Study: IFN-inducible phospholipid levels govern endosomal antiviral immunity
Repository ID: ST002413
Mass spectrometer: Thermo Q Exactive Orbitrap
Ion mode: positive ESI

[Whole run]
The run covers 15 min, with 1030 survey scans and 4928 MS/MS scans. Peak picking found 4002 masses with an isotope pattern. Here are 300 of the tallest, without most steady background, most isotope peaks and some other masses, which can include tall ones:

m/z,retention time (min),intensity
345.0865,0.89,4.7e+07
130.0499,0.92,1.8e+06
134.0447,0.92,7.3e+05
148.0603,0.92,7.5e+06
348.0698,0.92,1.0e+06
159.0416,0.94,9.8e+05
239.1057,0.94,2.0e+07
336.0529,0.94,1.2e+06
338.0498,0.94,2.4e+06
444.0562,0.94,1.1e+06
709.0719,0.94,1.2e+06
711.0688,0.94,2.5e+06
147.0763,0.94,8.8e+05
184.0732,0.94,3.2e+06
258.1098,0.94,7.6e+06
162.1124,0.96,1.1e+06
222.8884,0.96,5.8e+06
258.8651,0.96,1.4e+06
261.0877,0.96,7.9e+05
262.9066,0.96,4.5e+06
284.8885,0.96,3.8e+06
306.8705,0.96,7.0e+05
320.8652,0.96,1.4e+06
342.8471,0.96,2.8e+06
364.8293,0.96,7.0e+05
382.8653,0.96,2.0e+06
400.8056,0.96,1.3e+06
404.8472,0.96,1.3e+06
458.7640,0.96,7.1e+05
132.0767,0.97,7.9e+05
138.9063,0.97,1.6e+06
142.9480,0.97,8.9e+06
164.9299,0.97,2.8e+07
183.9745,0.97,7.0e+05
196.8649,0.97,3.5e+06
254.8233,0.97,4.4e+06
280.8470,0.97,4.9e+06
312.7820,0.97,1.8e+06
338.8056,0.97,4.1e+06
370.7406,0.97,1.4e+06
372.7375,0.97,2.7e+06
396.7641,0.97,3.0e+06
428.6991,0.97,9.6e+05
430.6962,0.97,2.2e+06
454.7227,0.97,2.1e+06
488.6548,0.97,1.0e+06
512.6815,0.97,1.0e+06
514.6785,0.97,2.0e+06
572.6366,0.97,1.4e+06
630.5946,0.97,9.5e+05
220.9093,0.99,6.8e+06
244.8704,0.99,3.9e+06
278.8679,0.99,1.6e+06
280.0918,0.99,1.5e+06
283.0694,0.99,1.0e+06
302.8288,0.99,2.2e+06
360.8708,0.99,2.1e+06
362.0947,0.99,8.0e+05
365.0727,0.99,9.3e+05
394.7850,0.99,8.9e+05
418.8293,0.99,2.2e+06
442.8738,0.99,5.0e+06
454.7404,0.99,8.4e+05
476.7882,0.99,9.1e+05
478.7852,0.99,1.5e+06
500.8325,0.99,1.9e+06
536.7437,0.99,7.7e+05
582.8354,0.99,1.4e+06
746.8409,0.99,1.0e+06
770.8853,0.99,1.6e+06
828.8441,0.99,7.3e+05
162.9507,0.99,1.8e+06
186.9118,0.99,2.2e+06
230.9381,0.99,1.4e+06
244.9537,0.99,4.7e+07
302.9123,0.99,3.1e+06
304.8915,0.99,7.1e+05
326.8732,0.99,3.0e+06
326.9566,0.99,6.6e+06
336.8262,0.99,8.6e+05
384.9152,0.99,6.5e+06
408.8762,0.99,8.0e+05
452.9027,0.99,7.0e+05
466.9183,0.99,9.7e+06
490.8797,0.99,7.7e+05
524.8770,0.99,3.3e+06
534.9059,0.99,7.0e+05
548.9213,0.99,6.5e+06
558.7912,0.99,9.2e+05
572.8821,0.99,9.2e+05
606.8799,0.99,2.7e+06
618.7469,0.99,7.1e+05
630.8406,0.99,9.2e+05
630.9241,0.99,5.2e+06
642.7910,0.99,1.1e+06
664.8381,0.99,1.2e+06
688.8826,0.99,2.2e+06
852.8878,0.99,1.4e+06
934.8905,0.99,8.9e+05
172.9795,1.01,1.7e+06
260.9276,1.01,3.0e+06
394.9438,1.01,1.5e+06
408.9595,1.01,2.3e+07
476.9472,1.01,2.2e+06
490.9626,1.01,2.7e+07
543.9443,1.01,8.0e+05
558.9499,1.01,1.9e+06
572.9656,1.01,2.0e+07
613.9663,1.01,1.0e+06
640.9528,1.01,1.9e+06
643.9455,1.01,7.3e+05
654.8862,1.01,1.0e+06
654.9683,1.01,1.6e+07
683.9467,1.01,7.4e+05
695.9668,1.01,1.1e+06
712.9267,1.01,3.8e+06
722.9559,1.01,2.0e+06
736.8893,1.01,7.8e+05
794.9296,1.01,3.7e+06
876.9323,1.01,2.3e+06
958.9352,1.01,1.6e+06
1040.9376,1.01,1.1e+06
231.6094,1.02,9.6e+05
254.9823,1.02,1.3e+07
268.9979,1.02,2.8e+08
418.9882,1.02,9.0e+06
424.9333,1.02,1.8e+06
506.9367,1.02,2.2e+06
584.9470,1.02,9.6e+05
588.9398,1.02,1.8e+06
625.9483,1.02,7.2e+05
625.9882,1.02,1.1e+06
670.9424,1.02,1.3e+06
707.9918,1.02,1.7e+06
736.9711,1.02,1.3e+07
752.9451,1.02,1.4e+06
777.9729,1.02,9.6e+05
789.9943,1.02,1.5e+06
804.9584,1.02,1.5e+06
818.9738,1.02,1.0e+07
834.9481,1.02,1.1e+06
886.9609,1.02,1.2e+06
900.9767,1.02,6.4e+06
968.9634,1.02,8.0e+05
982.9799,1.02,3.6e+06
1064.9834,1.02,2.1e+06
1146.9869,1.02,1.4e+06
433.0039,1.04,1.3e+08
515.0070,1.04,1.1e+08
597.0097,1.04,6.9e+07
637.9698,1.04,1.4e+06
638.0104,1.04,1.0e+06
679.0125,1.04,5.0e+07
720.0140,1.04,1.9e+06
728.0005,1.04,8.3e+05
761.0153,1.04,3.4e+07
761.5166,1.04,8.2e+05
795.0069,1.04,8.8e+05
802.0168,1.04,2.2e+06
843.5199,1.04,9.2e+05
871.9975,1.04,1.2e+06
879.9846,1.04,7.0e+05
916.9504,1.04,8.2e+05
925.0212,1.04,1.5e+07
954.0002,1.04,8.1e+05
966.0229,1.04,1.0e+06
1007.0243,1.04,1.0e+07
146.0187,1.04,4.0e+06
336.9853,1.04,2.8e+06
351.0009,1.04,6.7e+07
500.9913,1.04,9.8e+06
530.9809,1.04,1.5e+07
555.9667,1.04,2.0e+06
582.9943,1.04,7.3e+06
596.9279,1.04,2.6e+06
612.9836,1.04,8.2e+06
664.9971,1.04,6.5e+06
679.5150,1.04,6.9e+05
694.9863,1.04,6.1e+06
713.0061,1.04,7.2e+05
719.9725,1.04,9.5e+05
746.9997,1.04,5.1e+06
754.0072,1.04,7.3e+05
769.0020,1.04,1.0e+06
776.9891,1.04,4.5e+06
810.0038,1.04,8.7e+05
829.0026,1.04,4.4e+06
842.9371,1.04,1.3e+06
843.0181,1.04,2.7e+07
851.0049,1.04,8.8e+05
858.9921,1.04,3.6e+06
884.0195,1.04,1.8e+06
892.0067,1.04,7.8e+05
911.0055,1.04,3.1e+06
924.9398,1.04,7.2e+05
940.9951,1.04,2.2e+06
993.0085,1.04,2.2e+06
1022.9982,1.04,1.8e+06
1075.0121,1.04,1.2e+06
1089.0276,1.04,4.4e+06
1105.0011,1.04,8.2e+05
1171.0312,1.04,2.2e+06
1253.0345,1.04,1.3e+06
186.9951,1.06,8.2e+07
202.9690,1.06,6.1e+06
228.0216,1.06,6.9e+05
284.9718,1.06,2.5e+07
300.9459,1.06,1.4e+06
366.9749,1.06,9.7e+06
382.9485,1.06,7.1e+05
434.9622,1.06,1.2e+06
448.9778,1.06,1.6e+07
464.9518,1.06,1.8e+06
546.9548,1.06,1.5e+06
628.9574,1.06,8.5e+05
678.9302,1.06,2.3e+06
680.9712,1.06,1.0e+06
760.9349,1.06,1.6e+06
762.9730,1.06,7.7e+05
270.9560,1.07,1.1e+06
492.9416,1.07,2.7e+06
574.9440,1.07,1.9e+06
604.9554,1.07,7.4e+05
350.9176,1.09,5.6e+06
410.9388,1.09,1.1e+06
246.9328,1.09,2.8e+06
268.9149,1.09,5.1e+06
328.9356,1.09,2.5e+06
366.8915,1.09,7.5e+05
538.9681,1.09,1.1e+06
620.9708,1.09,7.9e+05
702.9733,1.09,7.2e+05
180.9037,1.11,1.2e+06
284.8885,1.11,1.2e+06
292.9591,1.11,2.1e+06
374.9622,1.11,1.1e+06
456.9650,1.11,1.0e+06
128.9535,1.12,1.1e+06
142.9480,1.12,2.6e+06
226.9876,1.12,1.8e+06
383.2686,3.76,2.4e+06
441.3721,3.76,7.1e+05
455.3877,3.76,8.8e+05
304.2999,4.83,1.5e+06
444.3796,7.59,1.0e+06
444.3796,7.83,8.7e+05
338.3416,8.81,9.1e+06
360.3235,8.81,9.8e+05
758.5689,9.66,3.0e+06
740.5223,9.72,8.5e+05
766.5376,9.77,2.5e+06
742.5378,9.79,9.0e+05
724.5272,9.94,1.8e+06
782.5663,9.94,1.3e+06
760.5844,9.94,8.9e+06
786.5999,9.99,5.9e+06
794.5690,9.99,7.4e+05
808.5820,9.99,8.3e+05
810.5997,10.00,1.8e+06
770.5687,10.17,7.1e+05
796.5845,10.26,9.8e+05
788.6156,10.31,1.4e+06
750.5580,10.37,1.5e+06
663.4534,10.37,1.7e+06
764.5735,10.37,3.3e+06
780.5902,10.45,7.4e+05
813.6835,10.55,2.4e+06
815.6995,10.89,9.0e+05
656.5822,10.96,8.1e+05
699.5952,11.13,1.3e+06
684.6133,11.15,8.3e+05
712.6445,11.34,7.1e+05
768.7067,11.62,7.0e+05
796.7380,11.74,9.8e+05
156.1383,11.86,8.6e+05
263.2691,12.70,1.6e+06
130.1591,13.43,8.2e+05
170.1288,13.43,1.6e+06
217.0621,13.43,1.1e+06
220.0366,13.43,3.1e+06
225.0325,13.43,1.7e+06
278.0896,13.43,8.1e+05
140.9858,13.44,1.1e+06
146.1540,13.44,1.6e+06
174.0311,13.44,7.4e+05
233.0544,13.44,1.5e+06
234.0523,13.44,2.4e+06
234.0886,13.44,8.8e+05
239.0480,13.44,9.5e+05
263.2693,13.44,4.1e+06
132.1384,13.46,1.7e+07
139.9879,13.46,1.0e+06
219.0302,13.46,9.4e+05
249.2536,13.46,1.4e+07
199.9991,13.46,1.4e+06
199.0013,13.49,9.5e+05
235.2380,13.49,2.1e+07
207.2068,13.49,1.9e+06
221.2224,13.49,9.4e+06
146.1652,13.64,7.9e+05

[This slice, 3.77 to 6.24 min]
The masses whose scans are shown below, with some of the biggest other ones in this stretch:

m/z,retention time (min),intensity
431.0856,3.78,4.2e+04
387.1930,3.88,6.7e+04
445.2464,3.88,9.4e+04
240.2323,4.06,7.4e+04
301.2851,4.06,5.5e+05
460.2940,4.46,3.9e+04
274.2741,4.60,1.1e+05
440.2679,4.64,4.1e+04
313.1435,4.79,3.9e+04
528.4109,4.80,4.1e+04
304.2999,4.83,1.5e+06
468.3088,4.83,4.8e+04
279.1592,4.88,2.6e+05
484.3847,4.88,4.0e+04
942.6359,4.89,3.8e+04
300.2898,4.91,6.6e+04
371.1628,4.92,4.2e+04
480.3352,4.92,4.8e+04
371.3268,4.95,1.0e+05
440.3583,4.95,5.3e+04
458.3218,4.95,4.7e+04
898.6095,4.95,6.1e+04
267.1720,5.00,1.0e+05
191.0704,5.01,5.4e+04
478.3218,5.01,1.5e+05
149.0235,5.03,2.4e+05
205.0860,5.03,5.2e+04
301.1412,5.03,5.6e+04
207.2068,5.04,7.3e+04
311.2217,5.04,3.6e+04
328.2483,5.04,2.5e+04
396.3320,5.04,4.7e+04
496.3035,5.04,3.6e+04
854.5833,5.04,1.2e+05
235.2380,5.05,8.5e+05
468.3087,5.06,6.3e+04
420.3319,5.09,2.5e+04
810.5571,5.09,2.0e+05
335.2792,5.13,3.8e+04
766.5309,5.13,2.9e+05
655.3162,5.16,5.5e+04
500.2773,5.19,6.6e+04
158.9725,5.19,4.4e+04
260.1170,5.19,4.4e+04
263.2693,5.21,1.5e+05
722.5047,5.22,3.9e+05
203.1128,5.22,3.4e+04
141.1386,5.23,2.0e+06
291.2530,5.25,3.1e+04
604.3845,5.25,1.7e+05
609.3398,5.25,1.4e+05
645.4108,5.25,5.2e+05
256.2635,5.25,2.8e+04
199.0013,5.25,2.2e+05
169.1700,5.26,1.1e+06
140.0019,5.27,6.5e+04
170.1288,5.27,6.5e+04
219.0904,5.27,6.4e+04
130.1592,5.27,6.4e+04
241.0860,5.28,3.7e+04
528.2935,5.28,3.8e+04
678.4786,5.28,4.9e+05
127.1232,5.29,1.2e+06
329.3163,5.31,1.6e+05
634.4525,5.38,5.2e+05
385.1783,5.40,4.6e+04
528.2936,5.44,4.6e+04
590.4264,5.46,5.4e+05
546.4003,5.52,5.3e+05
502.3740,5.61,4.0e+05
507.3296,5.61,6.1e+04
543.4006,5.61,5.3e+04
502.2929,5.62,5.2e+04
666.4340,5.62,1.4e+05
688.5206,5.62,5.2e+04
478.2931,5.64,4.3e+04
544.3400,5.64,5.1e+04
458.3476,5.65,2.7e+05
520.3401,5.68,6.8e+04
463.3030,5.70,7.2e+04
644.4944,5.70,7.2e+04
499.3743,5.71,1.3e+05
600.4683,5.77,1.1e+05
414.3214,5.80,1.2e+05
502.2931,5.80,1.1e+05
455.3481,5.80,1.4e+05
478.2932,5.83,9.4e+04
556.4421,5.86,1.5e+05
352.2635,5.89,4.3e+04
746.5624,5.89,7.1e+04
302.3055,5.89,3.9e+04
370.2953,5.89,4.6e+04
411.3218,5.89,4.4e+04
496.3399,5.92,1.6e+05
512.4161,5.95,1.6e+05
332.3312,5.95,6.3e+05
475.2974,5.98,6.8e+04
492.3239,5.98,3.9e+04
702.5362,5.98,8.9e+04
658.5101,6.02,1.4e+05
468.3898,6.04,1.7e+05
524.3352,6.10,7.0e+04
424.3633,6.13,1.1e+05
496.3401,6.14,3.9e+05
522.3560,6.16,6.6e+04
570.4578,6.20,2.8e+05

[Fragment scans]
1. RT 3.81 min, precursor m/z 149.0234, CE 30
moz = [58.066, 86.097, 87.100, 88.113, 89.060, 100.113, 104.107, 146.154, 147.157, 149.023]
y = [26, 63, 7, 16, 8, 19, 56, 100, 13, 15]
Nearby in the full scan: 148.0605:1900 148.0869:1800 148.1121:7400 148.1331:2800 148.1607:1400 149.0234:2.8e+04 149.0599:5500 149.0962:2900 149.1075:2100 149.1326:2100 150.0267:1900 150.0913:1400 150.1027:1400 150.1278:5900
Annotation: No confident match or formula.

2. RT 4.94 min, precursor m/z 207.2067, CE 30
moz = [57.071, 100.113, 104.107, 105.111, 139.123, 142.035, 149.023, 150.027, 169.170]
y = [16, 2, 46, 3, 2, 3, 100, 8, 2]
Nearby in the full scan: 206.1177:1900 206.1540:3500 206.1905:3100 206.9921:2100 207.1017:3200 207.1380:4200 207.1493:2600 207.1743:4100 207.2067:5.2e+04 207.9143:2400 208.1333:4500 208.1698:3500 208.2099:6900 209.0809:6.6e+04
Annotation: Best ion formula, uncertain: C10H27N2O2+. This spectrum alone may not be enough to confirm it. Some main peaks are unassigned, so the spectrum may be mixed.

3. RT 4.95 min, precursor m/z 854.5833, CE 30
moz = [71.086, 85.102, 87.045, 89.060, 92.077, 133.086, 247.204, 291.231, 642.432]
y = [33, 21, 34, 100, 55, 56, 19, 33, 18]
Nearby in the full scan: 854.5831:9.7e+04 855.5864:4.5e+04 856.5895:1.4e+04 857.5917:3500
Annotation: [M+NH4]+ of C43H80O15; a weak lead is CCCCCCCCCc1ccc(OCCOCCOCCOCCOCCOCCOCCOCCOCCOCCOCCOCCOCCOCCO)cc1 or something close to it.
Ranked candidates for C43H80O15 [M+NH4]+:
  CCCCCCCCCc1ccc(OCCOCCOCCOCCOCCOCCOCCOCCOCCOCCOCCOCCOCCOCCO)cc1: 0.32
  CCC(C)CCC(CC)c1ccc(OCCOCCOCCOCCOCCOCCOCCOCCOCCOCCOCCOCCOCCOCCO)cc1: 0.06
  CCCCCCC(C)(C)c1ccc(OCCOCCOCCOCCOCCOCCOCCOCCOCCOCCOCCOCCOCCOCCO)cc1: 0.04
  other: 0.58
Peak formulas, by exact mass:
  133.086 C6H13O3+
  89.060 C4H9O2+
  87.045 C4H7O2+
  85.102 C6H13+
  71.086 C5H11+

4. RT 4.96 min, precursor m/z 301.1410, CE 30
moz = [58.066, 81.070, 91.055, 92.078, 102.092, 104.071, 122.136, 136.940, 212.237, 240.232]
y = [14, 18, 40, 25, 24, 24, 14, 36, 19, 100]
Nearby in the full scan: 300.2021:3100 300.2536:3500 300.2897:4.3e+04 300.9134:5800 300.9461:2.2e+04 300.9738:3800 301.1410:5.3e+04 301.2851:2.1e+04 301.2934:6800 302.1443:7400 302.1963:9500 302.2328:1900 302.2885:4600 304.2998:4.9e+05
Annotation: Composition C16H22NaO4+; not identified further. This ion alone may not settle the call. Some main peaks are unassigned, so the spectrum may be mixed. The spectrum may be mixed.

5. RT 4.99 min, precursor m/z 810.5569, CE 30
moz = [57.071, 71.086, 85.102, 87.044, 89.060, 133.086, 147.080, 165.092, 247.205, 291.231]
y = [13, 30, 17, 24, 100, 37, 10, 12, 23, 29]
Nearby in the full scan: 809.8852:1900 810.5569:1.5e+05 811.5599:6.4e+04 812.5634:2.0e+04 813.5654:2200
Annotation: Likely formula C41H76O14 ([M+NH4]+, ion C41H80NO14+). Class: Phenol ethers.
Ranked candidates for C41H76O14 [M+NH4]+:
  CCCCCCCCCc1ccc(OCCOCCOCCOCCOCCOCCOCCOCCOCCOCCOCCOCCOCCO)cc1: 0.46
  CCCCCCC(C)(C)c1ccc(OCCOCCOCCOCCOCCOCCOCCOCCOCCOCCOCCOCCOCCO)cc1: 0.07
  CCC(C)CCC(CC)c1ccc(OCCOCCOCCOCCOCCOCCOCCOCCOCCOCCOCCOCCOCCO)cc1: 0.05
  CCCCCC(C)(CC)c1ccc(OCCOCCOCCOCCOCCOCCOCCOCCOCCOCCOCCOCCOCCO)cc1: 0.04
  other: 0.38
Peak formulas, by exact mass:
  165.092 C10H13O2+
  133.086 C6H13O3+
  89.060 C4H9O2+
  87.044 C4H7O2+
  85.102 C6H13+
  71.086 C5H11+
  57.071 C4H9+

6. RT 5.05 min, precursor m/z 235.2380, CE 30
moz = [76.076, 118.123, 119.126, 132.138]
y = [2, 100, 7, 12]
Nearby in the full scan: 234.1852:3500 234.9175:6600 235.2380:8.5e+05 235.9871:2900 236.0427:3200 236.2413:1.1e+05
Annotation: Best ion formula, uncertain: C12H31N2O2+. This spectrum alone may not be enough to confirm it.
Peak formulas, by exact mass:
  132.138 C7H18NO+
  118.123 C6H16NO+

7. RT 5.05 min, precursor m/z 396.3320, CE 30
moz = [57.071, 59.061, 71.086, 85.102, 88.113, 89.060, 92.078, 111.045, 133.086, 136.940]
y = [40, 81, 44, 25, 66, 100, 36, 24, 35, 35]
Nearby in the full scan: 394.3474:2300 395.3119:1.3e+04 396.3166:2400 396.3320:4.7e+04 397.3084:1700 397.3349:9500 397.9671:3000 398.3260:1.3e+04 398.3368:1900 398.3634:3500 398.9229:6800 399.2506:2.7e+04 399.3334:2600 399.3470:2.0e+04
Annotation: Best ion formula, uncertain: C20H46NO6+. Class: Organooxygen compounds.
Peak formulas, by exact mass:
  133.086 C6H13O3+
  111.045 C6H7O2+
  89.060 C4H9O2+
  85.102 C6H13+
  71.086 C5H11+
  57.071 C4H9+

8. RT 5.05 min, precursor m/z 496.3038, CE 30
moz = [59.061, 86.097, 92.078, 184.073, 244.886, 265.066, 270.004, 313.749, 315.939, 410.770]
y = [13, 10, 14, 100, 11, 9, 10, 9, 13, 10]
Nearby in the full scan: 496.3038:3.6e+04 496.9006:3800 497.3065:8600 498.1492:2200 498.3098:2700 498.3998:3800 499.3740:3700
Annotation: Best ion formula, uncertain: C23H47NO8P+. Class: Glycerophospholipids.
Peak formulas, by exact mass:
  184.073 C5H15NO4P+
  86.097 C5H12N+

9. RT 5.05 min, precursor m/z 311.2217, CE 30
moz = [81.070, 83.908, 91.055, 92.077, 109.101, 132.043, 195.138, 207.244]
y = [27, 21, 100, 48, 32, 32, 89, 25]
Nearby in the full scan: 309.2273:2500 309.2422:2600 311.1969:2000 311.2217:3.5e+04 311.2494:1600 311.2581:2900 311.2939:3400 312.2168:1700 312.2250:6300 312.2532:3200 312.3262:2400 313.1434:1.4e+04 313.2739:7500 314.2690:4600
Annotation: Best ion formula, uncertain: C18H31O4+.
Peak formulas, by exact mass:
  109.101 C8H13+
  91.055 C7H7+
  81.070 C6H9+

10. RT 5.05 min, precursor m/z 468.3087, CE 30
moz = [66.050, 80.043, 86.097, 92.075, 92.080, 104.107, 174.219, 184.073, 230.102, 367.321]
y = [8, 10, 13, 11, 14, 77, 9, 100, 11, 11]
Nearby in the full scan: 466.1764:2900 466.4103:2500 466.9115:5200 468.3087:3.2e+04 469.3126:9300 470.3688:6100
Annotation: Fragments are those of a lysophosphatidylcholine. Mass fits LPC 14:0, C22H46NO7P, as [M+H]+.
Peak formulas, by exact mass:
  184.073 C5H15NO4P+
  104.107 C5H14NO+
  86.097 C5H12N+

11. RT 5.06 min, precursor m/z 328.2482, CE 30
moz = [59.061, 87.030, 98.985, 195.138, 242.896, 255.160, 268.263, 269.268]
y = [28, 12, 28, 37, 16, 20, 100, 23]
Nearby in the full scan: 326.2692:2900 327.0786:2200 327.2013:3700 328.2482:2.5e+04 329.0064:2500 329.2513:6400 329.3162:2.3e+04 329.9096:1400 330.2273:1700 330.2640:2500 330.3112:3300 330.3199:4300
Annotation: Best ion formula, uncertain: C18H34NO4+.

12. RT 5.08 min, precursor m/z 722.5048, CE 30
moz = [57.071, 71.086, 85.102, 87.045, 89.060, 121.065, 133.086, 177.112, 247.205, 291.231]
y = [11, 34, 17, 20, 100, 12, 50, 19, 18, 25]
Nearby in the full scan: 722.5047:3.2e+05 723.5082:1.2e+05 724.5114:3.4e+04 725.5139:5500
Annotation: [M+NH4]+ of C37H68O12; a weak lead is CCCCCCCCCc1ccc(OCCOCCOCCOCCOCCOCCOCCOCCOCCOCCOCCO)cc1 or something close to it. Class: Phenol ethers.
Ranked candidates for C37H68O12 [M+NH4]+:
  CCCCCCCCCc1ccc(OCCOCCOCCOCCOCCOCCOCCOCCOCCOCCOCCO)cc1: 0.37
  CCCCCCC(C)(C)c1ccc(OCCOCCOCCOCCOCCOCCOCCOCCOCCOCCOCCO)cc1: 0.11
  CCC(C)CCC(CC)c1ccc(OCCOCCOCCOCCOCCOCCOCCOCCOCCOCCOCCO)cc1: 0.06
  other: 0.46
Peak formulas, by exact mass:
  133.086 C6H13O3+
  121.065 C8H9O+
  89.060 C4H9O2+
  87.045 C4H7O2+
  85.102 C6H13+
  71.086 C5H11+
  57.071 C4H9+

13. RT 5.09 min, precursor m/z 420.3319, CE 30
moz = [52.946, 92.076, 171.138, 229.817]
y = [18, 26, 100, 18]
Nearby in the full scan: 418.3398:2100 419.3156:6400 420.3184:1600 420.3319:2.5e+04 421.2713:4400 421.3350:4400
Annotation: [M+NH4]+ of C22H42O6; a weak lead is Triethylene glycol bis(2-ethylhexanoate), CCCCC(CC)C(=O)OCCOCCOCCOC(=O)C(CC)CCCC or something close to it.
Ranked candidates for C22H42O6 [M+NH4]+:
  Triethylene glycol bis(2-ethylhexanoate), CCCCC(CC)C(=O)OCCOCCOCCOC(=O)C(CC)CCCC: 0.29
  other: 0.71
Peak formulas, by exact mass:
  171.138 C10H19O2+

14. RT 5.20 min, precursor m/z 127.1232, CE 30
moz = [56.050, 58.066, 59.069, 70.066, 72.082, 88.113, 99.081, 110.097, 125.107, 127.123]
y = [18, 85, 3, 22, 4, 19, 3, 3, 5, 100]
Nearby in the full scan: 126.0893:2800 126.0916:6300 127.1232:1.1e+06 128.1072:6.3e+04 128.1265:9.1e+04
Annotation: Likely formula C7H14N2 ([M+H]+, ion C7H15N2+).
Peak formulas, by exact mass:
  127.123 precursor
  88.113 C5H14N+ (C2HN lost)
  72.082 C4H10N+ (C3H5N lost)
  70.066 C4H8N+ (C3H7N lost)
  58.066 C3H8N+ (C4H7N lost)
  56.050 C3H6N+ (C4H9N lost)

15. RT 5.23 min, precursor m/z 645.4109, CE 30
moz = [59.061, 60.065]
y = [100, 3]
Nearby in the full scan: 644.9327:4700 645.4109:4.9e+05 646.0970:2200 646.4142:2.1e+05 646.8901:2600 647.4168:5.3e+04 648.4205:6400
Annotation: Composition C36H57N2O8+; not identified further. This ion alone may not settle the call.
Peak formulas, by exact mass:
  59.061 C2H7N2+

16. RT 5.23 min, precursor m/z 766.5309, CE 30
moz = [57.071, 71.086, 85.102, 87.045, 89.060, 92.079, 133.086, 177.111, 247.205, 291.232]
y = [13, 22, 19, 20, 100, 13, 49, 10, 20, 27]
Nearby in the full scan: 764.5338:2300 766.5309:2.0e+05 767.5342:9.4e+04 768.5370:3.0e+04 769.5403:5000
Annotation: [M+NH4]+ of C39H72O13; a weak lead is CCCCCCCCCc1ccc(OCCOCCOCCOCCOCCOCCOCCOCCOCCOCCOCCOCCO)cc1 or something close to it. Class: Phenol ethers.
Ranked candidates for C39H72O13 [M+NH4]+:
  CCCCCCCCCc1ccc(OCCOCCOCCOCCOCCOCCOCCOCCOCCOCCOCCOCCO)cc1: 0.34
  CCCCCCC(C)(C)c1ccc(OCCOCCOCCOCCOCCOCCOCCOCCOCCOCCOCCOCCO)cc1: 0.10
  CCC(C)CCC(CC)c1ccc(OCCOCCOCCOCCOCCOCCOCCOCCOCCOCCOCCOCCO)cc1: 0.06
  CCCCC(CCCC)c1ccc(OCCOCCOCCOCCOCCOCCOCCOCCOCCOCCOCCOCCO)cc1: 0.03
  other: 0.47
Peak formulas, by exact mass:
  291.232 C19H31O2+
  133.086 C6H13O3+
  89.060 C4H9O2+
  87.045 C4H7O2+
  85.102 C6H13+
  71.086 C5H11+
  57.071 C4H9+

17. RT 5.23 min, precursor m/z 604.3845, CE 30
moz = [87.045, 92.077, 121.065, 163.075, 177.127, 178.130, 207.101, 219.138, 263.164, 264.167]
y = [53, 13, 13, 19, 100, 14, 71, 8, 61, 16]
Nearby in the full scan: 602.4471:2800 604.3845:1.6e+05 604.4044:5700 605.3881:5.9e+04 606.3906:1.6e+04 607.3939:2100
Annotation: Best ion formula, uncertain: C34H54NO8+. This spectrum alone may not be enough to confirm it.
Peak formulas, by exact mass:
  177.127 C12H17O+
  163.075 C10H11O2+
  121.065 C8H9O+
  87.045 C4H7O2+

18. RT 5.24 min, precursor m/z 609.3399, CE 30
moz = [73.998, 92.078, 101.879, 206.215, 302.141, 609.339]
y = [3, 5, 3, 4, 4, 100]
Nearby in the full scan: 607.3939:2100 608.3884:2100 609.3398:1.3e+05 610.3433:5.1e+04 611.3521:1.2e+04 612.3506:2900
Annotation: Composition C34H50NaO8+; not identified further. This ion alone may not settle the call.

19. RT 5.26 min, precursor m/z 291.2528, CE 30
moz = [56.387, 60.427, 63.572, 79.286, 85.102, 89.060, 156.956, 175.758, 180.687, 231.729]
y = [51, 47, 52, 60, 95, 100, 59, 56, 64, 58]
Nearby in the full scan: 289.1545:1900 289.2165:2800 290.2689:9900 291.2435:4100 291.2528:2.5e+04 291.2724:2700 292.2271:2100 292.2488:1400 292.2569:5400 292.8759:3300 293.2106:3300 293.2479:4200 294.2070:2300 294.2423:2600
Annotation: Composition C16H35O4+; not identified further. Some main peaks are unassigned, so the spectrum may be mixed.

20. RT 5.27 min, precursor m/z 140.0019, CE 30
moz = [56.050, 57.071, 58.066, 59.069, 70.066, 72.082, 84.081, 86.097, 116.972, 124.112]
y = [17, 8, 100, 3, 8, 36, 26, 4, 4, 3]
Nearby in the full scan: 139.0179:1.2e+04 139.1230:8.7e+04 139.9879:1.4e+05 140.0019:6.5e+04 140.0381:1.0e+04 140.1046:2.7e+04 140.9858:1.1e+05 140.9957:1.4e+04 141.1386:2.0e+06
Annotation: Not annotated. The spectrum may be mixed.

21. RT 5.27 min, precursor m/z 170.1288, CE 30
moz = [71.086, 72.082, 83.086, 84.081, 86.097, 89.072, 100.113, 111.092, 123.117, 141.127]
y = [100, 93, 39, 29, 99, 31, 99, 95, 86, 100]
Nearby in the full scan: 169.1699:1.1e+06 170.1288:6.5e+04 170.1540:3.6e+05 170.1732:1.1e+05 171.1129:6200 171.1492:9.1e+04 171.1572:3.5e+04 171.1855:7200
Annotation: Best ion formula, uncertain: C8H16N3O+. The spectrum may be mixed.
Peak formulas, by exact mass:
  111.092 C6H11N2+ (C2H5NO lost)
  100.113 C6H14N+ (C2H2N2O lost)
  89.072 C3H9N2O+ (C5H7N lost)
  86.097 C5H12N+ (C3H4N2O lost)
  84.081 C5H10N+ (C3H6N2O lost)
  83.086 C6H11+ (C2H5N3O lost)
  72.082 C4H10N+ (C4H6N2O lost)
  71.086 C5H11+ (C3H5N3O lost)

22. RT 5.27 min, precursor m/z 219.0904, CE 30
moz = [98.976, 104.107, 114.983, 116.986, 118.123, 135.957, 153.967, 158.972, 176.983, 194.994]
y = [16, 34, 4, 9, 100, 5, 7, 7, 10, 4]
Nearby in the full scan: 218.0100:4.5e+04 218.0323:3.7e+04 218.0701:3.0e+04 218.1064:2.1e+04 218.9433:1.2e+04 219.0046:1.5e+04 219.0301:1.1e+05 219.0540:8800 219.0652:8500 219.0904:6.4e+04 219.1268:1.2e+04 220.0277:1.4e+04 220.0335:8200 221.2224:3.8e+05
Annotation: Low-mass fragments fit 118.123 C6H16NO+, 104.107 C5H14NO+. The spectrum may be mixed.

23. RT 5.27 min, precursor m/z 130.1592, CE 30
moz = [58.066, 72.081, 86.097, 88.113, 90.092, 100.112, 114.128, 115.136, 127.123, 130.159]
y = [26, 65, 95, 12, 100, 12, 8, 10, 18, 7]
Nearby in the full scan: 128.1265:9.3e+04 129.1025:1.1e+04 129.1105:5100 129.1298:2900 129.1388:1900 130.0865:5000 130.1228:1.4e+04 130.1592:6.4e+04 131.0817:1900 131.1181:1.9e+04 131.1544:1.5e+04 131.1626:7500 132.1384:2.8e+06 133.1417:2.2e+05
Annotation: Composition C8H20N+; not identified further. Class: Organonitrogen compounds.
Ranked candidates for C8H20N [M]+:
  diethyl-methyl-propylazanium, CCC[N+](C)(CC)CC: 0.06
  Tetraethylammonium, CC[N+](CC)(CC)CC: 0.04
  other: 0.90
Peak formulas, by exact mass:
  130.159 precursor
  114.128 C7H16N+ (CH4 lost)
  100.112 C6H14N+ (C2H6 lost)
  88.113 C5H14N+ (C3H6 lost)
  86.097 C5H12N+ (C3H8 lost)
  72.081 C4H10N+ (C4H10 lost)
  58.066 C3H8N+ (C5H12 lost)

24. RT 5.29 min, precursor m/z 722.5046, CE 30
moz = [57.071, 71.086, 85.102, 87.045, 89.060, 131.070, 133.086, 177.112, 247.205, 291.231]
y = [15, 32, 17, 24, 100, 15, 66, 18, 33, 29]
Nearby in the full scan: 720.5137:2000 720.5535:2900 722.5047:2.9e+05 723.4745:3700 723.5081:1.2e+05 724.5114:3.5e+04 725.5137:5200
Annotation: [M+NH4]+ of C37H68O12; a weak lead is CCCCCCCCCc1ccc(OCCOCCOCCOCCOCCOCCOCCOCCOCCOCCOCCO)cc1 or something close to it. Class: Phenol ethers.
Ranked candidates for C37H68O12 [M+NH4]+:
  CCCCCCCCCc1ccc(OCCOCCOCCOCCOCCOCCOCCOCCOCCOCCOCCO)cc1: 0.37
  CCCCCCC(C)(C)c1ccc(OCCOCCOCCOCCOCCOCCOCCOCCOCCOCCOCCO)cc1: 0.11
  CCC(C)CCC(CC)c1ccc(OCCOCCOCCOCCOCCOCCOCCOCCOCCOCCOCCO)cc1: 0.06
  other: 0.46
Peak formulas, by exact mass:
  177.112 C8H17O4+
  133.086 C6H13O3+
  131.070 C6H11O3+
  89.060 C4H9O2+
  87.045 C4H7O2+
  85.102 C6H13+
  71.086 C5H11+
  57.071 C4H9+

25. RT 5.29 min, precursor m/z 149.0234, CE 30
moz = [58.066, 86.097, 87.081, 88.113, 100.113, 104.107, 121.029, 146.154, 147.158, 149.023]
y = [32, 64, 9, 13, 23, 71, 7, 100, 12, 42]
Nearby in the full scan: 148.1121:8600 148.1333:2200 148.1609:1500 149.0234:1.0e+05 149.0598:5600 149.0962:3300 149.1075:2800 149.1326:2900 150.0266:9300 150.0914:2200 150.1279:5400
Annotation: No annotation.

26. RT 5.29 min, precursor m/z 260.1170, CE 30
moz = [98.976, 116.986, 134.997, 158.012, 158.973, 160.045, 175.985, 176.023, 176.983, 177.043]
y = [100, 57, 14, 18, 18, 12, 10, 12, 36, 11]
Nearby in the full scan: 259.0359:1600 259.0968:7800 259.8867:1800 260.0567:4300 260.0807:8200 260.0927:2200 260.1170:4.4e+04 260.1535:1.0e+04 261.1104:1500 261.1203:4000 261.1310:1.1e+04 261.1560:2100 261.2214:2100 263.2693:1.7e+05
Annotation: Probably not a sample metabolite as such: calcium adduct ion, CaC10H22NO4+. This scan alone may not settle the call.

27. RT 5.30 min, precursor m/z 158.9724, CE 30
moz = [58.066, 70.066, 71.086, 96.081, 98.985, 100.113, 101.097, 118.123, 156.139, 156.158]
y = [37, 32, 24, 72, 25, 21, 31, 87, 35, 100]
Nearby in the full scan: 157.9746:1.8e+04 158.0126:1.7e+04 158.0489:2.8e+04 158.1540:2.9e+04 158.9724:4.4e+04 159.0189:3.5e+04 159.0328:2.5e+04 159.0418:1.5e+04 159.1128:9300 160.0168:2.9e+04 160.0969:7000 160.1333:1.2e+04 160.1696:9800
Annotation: Unknown. The spectrum may be mixed.

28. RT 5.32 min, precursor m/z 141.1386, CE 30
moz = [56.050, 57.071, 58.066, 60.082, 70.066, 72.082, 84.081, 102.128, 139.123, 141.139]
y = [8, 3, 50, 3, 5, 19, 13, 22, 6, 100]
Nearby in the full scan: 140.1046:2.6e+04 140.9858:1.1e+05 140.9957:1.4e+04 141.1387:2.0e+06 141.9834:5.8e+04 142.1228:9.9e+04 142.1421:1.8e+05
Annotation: Likely formula C8H16N2 ([M+H]+, ion C8H17N2+).
Peak formulas, by exact mass:
  141.139 precursor
  102.128 C6H16N+ (C2HN lost)
  84.081 C5H10N+ (C3H7N lost)
  72.082 C4H10N+ (C4H7N lost)
  70.066 C4H8N+ (C4H9N lost)
  60.082 C3H10N+ (C5H7N lost)
  58.066 C3H8N+ (C5H9N lost)
  57.071 C4H9+ (C4H8N2 lost)
  56.050 C3H6N+ (C5H11N lost)

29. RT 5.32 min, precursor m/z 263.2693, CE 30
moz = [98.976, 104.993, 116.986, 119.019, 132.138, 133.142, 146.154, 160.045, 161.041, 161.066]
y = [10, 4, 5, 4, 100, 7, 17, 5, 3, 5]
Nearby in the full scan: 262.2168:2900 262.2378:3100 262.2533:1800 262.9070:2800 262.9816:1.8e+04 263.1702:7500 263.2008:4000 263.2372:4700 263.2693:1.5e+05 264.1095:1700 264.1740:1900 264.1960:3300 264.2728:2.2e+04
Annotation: Likely formula C7H17NO ([2M+H]+, ion C14H35N2O2+). Class: Organonitrogen compounds. This ion alone may not settle the call.
Peak formulas, by exact mass:
  146.154 C8H20NO+
  132.138 C7H18NO+

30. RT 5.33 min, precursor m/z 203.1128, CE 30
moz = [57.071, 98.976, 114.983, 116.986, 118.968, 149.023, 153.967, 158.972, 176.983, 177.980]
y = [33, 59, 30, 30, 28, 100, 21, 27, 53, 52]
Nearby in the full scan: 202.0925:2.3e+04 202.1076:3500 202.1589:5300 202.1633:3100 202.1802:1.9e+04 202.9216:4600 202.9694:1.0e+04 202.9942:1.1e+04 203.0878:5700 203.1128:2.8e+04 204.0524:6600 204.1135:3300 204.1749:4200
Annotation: Not annotated. The spectrum may be mixed.

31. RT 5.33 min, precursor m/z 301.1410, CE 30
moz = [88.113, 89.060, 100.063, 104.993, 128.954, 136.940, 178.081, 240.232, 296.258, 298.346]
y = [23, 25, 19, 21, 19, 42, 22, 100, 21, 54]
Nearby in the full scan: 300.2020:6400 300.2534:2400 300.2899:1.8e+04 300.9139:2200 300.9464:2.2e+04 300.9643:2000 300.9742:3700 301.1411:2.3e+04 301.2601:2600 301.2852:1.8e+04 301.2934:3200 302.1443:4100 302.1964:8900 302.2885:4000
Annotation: Composition C16H22NaO4+; not identified further. This ion alone may not settle the call. Some main peaks are unassigned, so the spectrum may be mixed. The spectrum may be mixed.

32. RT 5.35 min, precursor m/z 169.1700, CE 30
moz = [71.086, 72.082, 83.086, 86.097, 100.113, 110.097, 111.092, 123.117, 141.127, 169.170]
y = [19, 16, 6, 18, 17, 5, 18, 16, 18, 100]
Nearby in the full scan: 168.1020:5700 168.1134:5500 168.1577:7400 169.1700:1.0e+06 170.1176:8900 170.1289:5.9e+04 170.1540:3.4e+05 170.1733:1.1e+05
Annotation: Best ion formula, uncertain: C10H21N2+.
Peak formulas, by exact mass:
  169.170 precursor
  123.117 C9H15+ (CH6N2 lost)
  111.092 C6H11N2+ (C4H10 lost)
  110.097 C7H12N+ (C3H9N lost)
  100.113 C6H14N+ (C4H7N lost)
  86.097 C5H12N+ (C5H9N lost)
  83.086 C6H11+ (C4H10N2 lost)
  72.082 C4H10N+ (C6H11N lost)
  71.086 C5H11+ (C5H10N2 lost)

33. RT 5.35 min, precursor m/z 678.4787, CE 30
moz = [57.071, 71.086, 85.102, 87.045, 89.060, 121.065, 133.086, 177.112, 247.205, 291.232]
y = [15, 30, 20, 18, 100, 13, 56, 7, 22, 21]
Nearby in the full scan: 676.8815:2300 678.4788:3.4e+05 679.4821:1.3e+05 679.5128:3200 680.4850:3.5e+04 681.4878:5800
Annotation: Likely formula C35H64O11 ([M+NH4]+, ion C35H68NO11+). Class: Phenol ethers.
Ranked candidates for C35H64O11 [M+NH4]+:
  CCCCCCCCCc1ccc(OCCOCCOCCOCCOCCOCCOCCOCCOCCOCCO)cc1: 0.29
  CCCCCCC(C)(C)c1ccc(OCCOCCOCCOCCOCCOCCOCCOCCOCCOCCO)cc1: 0.14
  CC(C)C(C)CC(C)(C)c1ccc(OCCOCCOCCOCCOCCOCCOCCOCCOCCOCCO)cc1: 0.06
  CC(C)CCCCCCc1ccc(OCCOCCOCCOCCOCCOCCOCCOCCOCCOCCO)cc1: 0.03
  other: 0.48
Peak formulas, by exact mass:
  177.112 C8H17O4+
  133.086 C6H13O3+
  121.065 C8H9O+
  89.060 C4H9O2+
  87.045 C4H7O2+
  85.102 C6H13+
  71.086 C5H11+
  57.071 C4H9+

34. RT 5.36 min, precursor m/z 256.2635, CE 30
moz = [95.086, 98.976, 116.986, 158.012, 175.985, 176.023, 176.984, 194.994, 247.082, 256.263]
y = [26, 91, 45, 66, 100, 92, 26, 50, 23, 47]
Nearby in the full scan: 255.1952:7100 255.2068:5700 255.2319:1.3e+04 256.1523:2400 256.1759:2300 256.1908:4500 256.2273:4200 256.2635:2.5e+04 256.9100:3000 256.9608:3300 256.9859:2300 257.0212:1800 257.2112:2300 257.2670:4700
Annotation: Composition C16H34NO+; not identified further. This ion alone may not settle the call. Some main peaks are unassigned, so the spectrum may be mixed. The spectrum may be mixed.

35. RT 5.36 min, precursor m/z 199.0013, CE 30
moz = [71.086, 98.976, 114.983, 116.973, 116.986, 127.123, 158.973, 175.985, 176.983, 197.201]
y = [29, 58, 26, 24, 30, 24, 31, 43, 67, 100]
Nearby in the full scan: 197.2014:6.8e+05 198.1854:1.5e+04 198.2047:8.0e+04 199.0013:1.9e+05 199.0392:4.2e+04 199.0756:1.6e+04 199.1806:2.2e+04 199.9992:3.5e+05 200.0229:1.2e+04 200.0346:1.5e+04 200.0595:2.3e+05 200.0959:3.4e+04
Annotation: Unassigned. The spectrum may be mixed.

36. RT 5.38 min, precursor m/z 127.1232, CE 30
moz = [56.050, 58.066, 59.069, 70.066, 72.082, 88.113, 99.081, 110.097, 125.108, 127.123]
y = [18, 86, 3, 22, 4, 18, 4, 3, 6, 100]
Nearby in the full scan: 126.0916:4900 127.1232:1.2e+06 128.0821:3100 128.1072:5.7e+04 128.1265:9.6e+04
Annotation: Likely formula C7H14N2 ([M+H]+, ion C7H15N2+).
Peak formulas, by exact mass:
  127.123 precursor
  88.113 C5H14N+ (C2HN lost)
  72.082 C4H10N+ (C3H5N lost)
  70.066 C4H8N+ (C3H7N lost)
  58.066 C3H8N+ (C4H7N lost)
  56.050 C3H6N+ (C4H9N lost)

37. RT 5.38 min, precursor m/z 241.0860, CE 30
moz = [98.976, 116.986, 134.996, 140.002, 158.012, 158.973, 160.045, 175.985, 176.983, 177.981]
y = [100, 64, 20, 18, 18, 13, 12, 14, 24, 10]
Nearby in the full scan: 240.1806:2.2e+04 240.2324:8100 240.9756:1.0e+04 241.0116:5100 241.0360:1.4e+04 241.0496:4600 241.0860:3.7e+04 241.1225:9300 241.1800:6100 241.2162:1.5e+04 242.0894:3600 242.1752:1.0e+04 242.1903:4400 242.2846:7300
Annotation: No annotation. The spectrum may be mixed.

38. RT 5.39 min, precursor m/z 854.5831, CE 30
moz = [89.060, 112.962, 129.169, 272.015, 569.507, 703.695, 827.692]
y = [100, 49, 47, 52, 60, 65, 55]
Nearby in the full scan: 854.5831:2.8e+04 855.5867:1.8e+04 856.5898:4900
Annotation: Best ion formula, uncertain: C43H84NO15+. This scan alone may not settle the call. Some main peaks are unassigned, so the spectrum may be mixed.

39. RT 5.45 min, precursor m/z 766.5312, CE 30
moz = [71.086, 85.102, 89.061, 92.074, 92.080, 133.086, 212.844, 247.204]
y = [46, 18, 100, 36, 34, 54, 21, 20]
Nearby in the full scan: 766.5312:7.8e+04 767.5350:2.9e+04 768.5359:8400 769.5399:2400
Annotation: Likely formula C39H72O13 ([M+NH4]+, ion C39H76NO13+). This scan alone may not settle the call.
Ranked candidates for C39H72O13 [M+NH4]+:
  CCCCCCCCCc1ccc(OCCOCCOCCOCCOCCOCCOCCOCCOCCOCCOCCOCCO)cc1: 0.36
  other: 0.64
Peak formulas, by exact mass:
  133.086 C6H13O3+
  89.061 C4H9O2+
  85.102 C6H13+
  71.086 C5H11+

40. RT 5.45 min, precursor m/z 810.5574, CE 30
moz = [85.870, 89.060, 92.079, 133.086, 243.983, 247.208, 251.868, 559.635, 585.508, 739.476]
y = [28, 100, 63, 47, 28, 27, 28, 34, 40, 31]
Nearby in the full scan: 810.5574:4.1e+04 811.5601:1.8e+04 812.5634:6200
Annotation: Composition C41H80NO14+; not identified further. This scan alone may not settle the call.

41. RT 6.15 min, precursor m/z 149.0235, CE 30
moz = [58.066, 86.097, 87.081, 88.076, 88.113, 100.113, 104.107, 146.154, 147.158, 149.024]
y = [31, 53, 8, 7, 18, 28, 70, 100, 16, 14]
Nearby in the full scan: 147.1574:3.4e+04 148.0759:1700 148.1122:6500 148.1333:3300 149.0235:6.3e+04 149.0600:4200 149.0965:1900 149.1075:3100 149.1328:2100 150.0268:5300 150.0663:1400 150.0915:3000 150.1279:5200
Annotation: No confident match or formula.

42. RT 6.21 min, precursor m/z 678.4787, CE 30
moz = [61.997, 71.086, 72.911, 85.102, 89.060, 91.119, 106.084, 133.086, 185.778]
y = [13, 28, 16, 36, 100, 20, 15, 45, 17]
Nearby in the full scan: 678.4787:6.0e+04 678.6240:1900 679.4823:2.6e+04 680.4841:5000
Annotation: Likely formula C35H64O11 ([M+NH4]+, ion C35H68NO11+).
Ranked candidates for C35H64O11 [M+NH4]+:
  CCCCCCCCCc1ccc(OCCOCCOCCOCCOCCOCCOCCOCCOCCOCCO)cc1: 0.46
  other: 0.54
Peak formulas, by exact mass:
  133.086 C6H13O3+
  89.060 C4H9O2+
  85.102 C6H13+
  71.086 C5H11+

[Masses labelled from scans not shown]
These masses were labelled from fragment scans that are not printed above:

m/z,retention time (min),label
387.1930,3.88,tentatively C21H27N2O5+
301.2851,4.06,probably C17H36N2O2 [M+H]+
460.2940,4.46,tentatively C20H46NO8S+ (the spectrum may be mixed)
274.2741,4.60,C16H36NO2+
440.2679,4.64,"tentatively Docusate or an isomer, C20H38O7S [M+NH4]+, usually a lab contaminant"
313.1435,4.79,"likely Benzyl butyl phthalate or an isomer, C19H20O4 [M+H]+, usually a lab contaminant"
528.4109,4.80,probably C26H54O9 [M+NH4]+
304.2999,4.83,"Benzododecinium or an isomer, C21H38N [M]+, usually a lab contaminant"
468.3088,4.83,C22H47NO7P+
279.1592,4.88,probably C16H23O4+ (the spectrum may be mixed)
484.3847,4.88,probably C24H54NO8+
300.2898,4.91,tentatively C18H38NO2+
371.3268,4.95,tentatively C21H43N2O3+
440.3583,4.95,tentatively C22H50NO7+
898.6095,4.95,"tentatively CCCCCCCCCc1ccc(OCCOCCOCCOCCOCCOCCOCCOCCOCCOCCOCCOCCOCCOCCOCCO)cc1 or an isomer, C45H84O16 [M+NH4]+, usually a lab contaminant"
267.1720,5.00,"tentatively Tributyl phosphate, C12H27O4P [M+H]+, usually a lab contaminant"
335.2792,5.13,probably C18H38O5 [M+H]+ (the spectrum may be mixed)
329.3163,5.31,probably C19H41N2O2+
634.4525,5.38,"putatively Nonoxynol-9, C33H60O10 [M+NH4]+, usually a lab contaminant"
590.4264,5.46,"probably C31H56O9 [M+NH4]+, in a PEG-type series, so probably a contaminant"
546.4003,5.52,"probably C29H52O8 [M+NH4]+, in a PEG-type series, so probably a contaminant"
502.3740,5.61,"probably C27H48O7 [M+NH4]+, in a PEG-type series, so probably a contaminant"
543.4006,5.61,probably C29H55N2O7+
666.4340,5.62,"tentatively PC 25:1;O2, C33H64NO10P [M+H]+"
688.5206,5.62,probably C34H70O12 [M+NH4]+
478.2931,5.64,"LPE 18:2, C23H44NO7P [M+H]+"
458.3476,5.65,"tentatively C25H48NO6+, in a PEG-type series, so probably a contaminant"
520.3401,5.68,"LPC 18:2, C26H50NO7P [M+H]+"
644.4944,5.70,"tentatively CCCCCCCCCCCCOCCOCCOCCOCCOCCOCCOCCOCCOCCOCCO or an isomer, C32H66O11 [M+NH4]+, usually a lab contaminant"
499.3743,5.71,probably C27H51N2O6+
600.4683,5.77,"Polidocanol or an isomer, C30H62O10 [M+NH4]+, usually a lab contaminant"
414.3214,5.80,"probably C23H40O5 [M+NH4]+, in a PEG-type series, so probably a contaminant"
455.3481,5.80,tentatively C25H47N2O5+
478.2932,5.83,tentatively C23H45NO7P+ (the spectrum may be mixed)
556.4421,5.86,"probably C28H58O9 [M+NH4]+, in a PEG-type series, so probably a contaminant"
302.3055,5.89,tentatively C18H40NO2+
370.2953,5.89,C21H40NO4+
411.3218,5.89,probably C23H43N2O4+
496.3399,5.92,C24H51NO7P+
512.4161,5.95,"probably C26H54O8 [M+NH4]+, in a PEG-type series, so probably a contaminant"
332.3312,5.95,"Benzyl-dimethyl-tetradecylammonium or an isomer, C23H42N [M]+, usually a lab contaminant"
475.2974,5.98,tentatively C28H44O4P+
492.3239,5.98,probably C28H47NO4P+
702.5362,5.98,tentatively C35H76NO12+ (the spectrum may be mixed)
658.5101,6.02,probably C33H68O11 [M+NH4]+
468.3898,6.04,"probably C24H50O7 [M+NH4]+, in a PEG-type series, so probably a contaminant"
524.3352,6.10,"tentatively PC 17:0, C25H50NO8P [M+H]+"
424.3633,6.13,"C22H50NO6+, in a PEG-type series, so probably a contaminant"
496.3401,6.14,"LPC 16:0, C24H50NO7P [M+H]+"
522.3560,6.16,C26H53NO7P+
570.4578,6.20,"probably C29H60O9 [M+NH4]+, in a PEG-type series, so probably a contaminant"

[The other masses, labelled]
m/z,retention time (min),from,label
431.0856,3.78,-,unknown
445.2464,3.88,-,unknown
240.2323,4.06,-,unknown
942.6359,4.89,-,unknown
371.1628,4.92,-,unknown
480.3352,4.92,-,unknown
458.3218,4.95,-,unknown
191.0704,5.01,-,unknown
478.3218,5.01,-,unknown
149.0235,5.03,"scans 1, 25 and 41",unknown
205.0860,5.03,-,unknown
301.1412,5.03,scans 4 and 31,probably C16H22NaO4+ (the spectrum may be mixed)
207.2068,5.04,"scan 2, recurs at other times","tentatively C10H27N2O2+ (the spectrum may be mixed) (perhaps background, or a peak's tail)"
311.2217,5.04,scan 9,tentatively C18H31O4+
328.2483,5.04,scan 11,tentatively C18H34NO4+
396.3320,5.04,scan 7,tentatively C20H46NO6+
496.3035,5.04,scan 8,tentatively C23H47NO8P+
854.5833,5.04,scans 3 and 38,"tentatively CCCCCCCCCc1ccc(OCCOCCOCCOCCOCCOCCOCCOCCOCCOCCOCCOCCOCCOCCO)cc1 or an isomer, C43H80O15 [M+NH4]+, usually a lab contaminant"
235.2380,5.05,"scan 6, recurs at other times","tentatively C12H31N2O2+ (perhaps background, or a peak's tail)"
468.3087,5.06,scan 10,"LPC 14:0, C22H46NO7P [M+H]+"
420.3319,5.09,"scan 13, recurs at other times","tentatively Triethylene glycol bis(2-ethylhexanoate) or an isomer, C22H42O6 [M+NH4]+, usually a lab contaminant (perhaps background, or a peak's tail)"
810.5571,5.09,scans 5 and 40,"probably C41H76O14 [M+NH4]+, in a PEG-type series, so probably a contaminant"
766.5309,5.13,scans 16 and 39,"tentatively CCCCCCCCCc1ccc(OCCOCCOCCOCCOCCOCCOCCOCCOCCOCCOCCOCCO)cc1 or an isomer, C39H72O13 [M+NH4]+, usually a lab contaminant"
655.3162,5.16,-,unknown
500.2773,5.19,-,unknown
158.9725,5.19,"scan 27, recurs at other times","unknown (perhaps background, or a peak's tail)"
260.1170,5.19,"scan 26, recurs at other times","probably a calcium adduct ion (perhaps background, or a peak's tail)"
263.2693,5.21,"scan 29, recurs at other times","probably C7H17NO [2M+H]+ (perhaps background, or a peak's tail)"
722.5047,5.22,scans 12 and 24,"tentatively CCCCCCCCCc1ccc(OCCOCCOCCOCCOCCOCCOCCOCCOCCOCCOCCO)cc1 or an isomer, C37H68O12 [M+NH4]+, usually a lab contaminant"
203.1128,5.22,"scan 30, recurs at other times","unknown (perhaps background, or a peak's tail)"
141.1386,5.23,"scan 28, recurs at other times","probably C8H16N2 [M+H]+ (perhaps background, or a peak's tail)"
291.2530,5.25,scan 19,probably C16H35O4+ (the spectrum may be mixed)
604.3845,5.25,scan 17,tentatively C34H54NO8+
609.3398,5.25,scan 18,probably C34H50NaO8+
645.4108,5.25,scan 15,probably C36H57N2O8+
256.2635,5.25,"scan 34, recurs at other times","probably C16H34NO+ (the spectrum may be mixed) (perhaps background, or a peak's tail)"
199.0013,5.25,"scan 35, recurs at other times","unknown (perhaps background, or a peak's tail)"
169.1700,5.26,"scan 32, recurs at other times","tentatively C10H21N2+ (perhaps background, or a peak's tail)"
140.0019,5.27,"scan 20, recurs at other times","unknown (perhaps background, or a peak's tail)"
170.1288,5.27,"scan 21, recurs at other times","tentatively C8H16N3O+ (the spectrum may be mixed) (perhaps background, or a peak's tail)"
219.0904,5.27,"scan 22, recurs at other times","unknown (perhaps background, or a peak's tail)"
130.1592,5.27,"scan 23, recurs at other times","C8H20N+ (perhaps background, or a peak's tail)"
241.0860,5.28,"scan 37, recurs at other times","unknown (perhaps background, or a peak's tail)"
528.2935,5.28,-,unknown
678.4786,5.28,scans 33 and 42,"probably C35H64O11 [M+NH4]+, in a PEG-type series, so probably a contaminant"
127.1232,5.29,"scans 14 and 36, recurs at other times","probably C7H14N2 [M+H]+ (perhaps background, or a peak's tail)"
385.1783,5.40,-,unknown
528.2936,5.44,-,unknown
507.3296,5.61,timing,"probably [M+Na]+ of the molecule that gives 502.3740 (C27H48O7), in a PEG-type series, so probably a contaminant"
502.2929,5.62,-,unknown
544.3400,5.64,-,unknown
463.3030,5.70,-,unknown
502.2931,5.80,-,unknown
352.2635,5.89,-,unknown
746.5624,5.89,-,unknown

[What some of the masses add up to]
- At 5.61 min, 2 masses probably come from one molecule, C27H48O7, in a PEG-type series, so probably a contaminant: 502.3740 [M+NH4]+ and 507.3296 [M+Na]+.